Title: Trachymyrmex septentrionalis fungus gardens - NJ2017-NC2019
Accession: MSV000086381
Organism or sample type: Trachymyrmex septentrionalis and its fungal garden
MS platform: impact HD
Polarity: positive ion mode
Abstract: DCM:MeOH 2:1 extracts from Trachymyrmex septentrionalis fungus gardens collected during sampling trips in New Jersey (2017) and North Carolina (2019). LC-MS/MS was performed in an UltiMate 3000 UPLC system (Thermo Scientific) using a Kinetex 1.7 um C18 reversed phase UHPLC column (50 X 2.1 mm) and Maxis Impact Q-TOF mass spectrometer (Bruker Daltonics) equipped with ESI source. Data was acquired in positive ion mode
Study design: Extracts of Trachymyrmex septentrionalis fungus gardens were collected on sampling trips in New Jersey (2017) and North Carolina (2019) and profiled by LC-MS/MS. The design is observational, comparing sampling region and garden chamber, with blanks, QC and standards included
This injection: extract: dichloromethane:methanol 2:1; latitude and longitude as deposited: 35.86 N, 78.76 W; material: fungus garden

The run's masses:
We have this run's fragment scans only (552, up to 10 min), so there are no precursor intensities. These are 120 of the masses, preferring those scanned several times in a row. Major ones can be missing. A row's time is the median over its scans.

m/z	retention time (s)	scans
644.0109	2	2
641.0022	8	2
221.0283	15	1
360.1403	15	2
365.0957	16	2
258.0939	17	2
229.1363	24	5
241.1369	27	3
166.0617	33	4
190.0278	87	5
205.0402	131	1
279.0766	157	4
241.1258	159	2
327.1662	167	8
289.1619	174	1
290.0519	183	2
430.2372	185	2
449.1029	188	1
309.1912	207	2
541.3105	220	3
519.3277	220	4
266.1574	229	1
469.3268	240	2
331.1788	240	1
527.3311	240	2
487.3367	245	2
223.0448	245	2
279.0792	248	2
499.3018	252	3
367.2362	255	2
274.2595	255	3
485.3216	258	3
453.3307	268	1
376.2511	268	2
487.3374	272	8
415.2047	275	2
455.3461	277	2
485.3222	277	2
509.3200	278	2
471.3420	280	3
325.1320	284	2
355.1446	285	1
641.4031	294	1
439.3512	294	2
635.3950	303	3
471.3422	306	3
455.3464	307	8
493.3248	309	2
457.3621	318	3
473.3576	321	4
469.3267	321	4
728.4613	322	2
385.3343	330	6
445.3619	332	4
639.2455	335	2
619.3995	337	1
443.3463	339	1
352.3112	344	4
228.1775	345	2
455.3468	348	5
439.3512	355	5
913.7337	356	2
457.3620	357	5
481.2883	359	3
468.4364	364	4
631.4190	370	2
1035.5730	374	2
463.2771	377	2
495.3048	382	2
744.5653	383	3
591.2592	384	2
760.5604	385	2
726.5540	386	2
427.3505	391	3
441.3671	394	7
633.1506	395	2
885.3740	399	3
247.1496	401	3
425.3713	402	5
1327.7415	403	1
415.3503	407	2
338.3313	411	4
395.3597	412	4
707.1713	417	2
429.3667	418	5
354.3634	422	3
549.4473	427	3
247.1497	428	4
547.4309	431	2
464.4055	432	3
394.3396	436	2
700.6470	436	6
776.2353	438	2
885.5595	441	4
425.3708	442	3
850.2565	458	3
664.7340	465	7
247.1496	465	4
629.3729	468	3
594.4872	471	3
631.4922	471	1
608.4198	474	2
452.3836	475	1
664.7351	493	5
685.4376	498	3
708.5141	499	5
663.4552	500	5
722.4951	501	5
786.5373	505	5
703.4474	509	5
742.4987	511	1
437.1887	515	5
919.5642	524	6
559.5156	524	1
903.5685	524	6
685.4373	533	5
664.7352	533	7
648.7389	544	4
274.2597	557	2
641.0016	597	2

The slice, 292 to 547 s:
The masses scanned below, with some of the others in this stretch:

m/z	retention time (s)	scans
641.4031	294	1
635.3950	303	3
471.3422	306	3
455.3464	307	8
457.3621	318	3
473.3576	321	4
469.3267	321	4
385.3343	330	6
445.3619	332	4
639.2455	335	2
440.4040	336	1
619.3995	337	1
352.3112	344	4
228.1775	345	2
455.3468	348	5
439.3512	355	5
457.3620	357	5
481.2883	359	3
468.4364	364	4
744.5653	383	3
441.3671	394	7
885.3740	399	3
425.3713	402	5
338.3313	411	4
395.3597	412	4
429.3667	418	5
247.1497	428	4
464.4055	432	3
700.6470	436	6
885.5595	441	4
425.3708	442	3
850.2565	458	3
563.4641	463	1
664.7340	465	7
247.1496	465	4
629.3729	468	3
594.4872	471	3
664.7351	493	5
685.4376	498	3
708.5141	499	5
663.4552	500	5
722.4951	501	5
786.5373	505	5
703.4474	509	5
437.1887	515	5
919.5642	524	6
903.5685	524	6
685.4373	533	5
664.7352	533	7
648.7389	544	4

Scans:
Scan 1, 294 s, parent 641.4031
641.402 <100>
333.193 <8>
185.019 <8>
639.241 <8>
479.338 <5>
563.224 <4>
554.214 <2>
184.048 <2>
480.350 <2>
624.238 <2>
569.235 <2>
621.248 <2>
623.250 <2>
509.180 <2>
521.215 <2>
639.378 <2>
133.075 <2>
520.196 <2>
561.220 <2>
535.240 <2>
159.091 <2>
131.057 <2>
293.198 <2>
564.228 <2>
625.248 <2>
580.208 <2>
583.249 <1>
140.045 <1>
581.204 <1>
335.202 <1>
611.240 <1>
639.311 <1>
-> Tentative composition C36H58NaO8+. This scan alone may not settle the call.

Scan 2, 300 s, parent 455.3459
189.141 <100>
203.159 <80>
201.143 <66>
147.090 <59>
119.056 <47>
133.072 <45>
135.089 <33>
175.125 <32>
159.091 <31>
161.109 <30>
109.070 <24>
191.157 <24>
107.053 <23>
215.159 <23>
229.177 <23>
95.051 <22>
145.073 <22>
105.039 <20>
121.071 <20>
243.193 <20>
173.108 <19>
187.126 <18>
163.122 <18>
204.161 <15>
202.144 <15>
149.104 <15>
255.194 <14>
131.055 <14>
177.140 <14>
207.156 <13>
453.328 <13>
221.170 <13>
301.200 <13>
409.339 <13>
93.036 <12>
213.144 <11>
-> Losses from the precursor: CH2O2 to 409.339. Fragments with one fitting formula: 173.108 C11H13N2+. Formula: undetermined. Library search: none.

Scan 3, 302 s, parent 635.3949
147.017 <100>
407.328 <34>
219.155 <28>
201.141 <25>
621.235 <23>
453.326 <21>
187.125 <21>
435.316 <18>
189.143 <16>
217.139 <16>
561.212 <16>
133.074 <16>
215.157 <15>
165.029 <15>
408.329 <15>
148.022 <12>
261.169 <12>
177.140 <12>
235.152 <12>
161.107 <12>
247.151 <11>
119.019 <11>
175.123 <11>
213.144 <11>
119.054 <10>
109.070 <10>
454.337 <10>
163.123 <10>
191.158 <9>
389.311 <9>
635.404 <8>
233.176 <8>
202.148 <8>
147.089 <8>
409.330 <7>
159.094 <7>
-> Fragments with one fitting formula: 163.123 C10H15N2+, 161.107 C10H13N2+. Formula: undetermined. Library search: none.

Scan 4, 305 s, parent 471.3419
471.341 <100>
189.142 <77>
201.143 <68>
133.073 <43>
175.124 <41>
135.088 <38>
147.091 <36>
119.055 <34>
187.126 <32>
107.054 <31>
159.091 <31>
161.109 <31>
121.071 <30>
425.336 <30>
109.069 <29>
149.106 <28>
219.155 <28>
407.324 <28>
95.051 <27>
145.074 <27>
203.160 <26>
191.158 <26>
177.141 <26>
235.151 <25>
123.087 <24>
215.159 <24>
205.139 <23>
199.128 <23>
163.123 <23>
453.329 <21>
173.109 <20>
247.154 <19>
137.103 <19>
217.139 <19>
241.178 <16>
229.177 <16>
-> Losses from the precursor: H2O to 453.329, CH2O2 to 425.336, CH2O2 + H2O to 407.324. Fragments with one fitting formula: 163.123 C10H15N2+, 159.091 C10H11N2+. Formula: undetermined. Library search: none.

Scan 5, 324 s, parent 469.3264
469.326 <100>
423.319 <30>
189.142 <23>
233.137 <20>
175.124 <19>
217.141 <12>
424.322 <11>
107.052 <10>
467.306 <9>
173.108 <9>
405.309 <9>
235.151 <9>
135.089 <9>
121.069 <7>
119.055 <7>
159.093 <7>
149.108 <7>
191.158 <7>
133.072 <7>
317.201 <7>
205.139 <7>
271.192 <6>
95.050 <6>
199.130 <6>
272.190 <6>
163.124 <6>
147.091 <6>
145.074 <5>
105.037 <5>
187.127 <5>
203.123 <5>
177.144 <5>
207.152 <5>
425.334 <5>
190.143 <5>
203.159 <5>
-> Losses from the precursor: CH2O2 to 423.319, CH2O2 + H2O to 405.309. Fragments with one fitting formula: 149.108 C9H13N2+, 147.091 C9H11N2+. Formula: undetermined. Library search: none.

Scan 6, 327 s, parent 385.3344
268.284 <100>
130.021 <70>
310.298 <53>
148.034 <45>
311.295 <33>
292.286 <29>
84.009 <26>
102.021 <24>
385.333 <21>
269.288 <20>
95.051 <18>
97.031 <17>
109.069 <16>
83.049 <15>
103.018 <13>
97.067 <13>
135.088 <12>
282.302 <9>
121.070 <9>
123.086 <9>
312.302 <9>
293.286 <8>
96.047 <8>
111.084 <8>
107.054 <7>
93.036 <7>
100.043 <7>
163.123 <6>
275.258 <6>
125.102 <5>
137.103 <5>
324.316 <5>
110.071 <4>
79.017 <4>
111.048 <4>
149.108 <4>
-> Fragments with one fitting formula: 163.123 C10H15N2+, 83.049 C5H7O+. Formula: undetermined. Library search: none.

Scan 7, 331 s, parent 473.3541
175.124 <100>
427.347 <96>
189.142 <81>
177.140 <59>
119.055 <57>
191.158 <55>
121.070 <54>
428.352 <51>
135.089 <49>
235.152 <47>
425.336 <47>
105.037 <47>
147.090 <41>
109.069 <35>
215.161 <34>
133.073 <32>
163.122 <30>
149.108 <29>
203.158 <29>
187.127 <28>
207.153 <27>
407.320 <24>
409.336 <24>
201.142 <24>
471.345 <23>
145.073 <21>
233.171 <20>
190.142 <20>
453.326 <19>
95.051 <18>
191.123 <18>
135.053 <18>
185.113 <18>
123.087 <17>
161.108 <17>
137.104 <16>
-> Losses from the precursor: CH2O2 to 427.347. Fragments with one fitting formula: 163.122 C10H15N2+, 149.108 C9H13N2+. Formula: undetermined. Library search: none.

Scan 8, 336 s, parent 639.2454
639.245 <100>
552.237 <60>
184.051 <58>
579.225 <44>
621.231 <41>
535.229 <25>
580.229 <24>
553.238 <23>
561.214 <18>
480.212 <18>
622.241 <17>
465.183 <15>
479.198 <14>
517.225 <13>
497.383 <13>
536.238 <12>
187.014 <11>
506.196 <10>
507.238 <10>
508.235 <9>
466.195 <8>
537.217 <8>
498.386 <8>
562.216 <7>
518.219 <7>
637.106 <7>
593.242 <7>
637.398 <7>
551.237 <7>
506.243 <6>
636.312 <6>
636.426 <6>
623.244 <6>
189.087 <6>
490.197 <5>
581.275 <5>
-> Ion C35H35N4O8+, likely [M+H]+ of C35H34N4O8; structure open.
Annotated peaks: 639.245 C35H35N4O8+ (precursor); 622.241 C35H34N4O7+•; 579.225 C33H31N4O6+; 561.214 C33H29N4O5+; 552.237 C34H34NO6+; 518.219 C30H32NO7+; 517.225 C34H31NO4+•; 506.243 C32H32N3O3+; 506.196 C32H28NO5+; 490.197 C27H28N3O6+; 480.212 C26H30N3O6+; 479.198 C33H25N3O+•; 465.183 C32H23N3O+•; 189.087 C7H13N2O4+; 184.051 C10H6N3O+

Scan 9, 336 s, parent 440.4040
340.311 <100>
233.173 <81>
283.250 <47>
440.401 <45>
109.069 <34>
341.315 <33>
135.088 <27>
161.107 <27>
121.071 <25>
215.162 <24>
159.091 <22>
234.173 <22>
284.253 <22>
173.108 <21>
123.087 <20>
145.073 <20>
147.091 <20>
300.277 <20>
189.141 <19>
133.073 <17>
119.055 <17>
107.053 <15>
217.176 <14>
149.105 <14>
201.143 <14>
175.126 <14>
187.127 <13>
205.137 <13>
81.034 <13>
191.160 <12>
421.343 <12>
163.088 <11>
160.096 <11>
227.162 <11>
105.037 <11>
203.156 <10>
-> Fragments with one fitting formula: 173.108 C11H13N2+, 161.107 C10H13N2+, 159.091 C10H11N2+, 81.034 C5H5O+. Formula: undetermined. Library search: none.

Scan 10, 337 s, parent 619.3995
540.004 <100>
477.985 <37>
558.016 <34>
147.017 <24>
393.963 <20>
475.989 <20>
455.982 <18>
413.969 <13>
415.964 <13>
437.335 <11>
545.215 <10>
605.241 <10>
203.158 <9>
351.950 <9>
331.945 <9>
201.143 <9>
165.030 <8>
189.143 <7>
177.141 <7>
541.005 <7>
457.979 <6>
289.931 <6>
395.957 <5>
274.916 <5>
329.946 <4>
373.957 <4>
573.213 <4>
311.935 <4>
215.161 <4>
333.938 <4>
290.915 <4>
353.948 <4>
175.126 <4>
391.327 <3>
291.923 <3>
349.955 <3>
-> Tentative composition C39H55O6+. The call may need more than this one scan. Much of the strong signal is not assigned to this ion.

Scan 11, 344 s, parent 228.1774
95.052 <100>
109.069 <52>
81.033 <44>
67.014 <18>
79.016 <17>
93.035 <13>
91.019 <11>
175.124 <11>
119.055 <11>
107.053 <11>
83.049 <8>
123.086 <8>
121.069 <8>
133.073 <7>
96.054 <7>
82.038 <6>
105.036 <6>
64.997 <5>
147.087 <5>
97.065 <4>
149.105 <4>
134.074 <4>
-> Formula: undetermined. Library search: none.

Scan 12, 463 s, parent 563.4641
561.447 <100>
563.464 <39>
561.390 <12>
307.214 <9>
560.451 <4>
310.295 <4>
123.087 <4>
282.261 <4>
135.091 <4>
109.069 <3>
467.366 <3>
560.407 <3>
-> Tentative formulas, best first: C30H63N2O7+, score 0.22. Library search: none.

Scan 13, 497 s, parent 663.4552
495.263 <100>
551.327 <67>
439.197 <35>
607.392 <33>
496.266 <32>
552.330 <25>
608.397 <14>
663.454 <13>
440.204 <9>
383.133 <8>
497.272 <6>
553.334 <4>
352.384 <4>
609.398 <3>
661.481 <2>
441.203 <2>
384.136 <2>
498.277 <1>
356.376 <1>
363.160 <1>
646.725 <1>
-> The ion is C42H64O4P+. This scan alone may not settle the call.

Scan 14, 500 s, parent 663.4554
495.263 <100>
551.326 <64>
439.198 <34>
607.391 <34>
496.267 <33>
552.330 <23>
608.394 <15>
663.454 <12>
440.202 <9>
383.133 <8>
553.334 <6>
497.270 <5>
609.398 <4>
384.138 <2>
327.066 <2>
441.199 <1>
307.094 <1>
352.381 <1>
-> The ion is C42H64O4P+. This scan alone may not settle the call.

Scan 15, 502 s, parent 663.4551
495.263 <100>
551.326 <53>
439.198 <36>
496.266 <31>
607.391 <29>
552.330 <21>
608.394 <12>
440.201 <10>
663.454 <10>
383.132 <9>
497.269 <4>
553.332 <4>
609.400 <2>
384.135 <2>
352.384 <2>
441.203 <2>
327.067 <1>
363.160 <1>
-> The ion is C42H64O4P+. This scan alone may not settle the call.

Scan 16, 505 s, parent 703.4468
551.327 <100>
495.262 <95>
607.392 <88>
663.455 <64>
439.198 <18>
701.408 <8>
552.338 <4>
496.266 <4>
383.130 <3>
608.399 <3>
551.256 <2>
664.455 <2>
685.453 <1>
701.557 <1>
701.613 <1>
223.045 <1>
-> Tentative composition C42H65NaO5P+.
Annotated peaks: 663.455 C42H64O4P+; 607.392 C38H56O4P+; 495.262 C28H41NaO4P+

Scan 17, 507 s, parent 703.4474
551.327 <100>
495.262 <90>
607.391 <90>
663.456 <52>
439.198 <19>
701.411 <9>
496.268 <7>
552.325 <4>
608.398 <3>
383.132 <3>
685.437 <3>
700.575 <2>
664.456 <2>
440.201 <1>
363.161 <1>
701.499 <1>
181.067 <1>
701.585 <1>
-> Tentative composition C42H65NaO5P+.
Annotated peaks: 607.391 C38H56O4P+; 551.327 C32H49NaO4P+; 495.262 C28H41NaO4P+

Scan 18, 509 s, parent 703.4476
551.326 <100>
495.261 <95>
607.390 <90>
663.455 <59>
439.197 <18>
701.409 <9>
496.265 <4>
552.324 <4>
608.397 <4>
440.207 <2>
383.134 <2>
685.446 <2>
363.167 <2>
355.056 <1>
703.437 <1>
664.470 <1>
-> Tentative composition C42H65NaO5P+.
Annotated peaks: 663.455 C42H64O4P+; 551.326 C32H49NaO4P+

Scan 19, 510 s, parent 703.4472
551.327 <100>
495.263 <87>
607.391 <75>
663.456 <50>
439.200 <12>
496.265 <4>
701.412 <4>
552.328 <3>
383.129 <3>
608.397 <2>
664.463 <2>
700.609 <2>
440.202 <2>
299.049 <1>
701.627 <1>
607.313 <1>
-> Tentative composition C42H65NaO5P+.
Annotated peaks: 663.456 C42H64O4P+; 607.391 C38H56O4P+; 495.263 C28H41NaO4P+; 439.200 C24H33NaO4P+

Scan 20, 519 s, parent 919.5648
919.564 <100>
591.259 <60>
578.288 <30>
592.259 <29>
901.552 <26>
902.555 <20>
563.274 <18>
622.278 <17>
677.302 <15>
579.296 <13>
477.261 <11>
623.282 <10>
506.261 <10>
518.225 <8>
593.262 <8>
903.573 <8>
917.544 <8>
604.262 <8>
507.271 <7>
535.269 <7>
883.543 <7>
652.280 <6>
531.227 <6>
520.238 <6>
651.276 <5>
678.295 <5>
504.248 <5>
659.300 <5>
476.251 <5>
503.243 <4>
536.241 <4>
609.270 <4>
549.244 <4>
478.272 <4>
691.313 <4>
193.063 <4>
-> Losses from the precursor: H2O to 901.552, 2 H2O to 883.543. Formula: undetermined. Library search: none.

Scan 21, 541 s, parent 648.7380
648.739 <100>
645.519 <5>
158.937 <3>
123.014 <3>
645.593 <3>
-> Reads as inorganic or metal-containing ion.

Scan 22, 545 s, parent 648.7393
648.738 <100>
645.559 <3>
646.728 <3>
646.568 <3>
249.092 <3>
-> Tentative composition C45H94N+.

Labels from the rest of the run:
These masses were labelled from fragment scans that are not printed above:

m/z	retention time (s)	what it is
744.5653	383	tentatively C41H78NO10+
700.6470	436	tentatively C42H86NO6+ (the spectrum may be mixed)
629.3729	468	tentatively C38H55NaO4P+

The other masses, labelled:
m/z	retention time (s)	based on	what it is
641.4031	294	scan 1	tentatively C36H58NaO8+
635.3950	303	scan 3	unassigned
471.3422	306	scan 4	unassigned
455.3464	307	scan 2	unassigned
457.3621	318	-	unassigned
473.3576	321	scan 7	unassigned
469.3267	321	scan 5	unassigned
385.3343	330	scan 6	unassigned
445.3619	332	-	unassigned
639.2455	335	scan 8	probably C35H34N4O8 [M+H]+
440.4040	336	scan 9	unassigned
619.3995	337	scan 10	tentatively C39H55O6+ (the spectrum may be mixed)
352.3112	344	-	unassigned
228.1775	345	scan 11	unassigned
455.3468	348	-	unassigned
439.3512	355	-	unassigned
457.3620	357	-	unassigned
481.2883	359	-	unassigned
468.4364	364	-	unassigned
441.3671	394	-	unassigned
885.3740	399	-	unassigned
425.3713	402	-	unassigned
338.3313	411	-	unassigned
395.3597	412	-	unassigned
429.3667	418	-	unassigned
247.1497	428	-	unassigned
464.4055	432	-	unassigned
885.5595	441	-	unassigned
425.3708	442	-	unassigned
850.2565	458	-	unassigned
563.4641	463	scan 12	unassigned
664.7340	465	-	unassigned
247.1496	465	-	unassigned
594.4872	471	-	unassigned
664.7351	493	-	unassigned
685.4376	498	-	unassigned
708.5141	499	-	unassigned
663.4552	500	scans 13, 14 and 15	probably C42H64O4P+
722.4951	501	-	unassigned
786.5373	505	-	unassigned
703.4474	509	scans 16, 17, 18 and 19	tentatively C42H65NaO5P+
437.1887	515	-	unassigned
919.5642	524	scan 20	unassigned
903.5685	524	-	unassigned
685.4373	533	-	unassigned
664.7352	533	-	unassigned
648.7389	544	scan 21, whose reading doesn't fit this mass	unassigned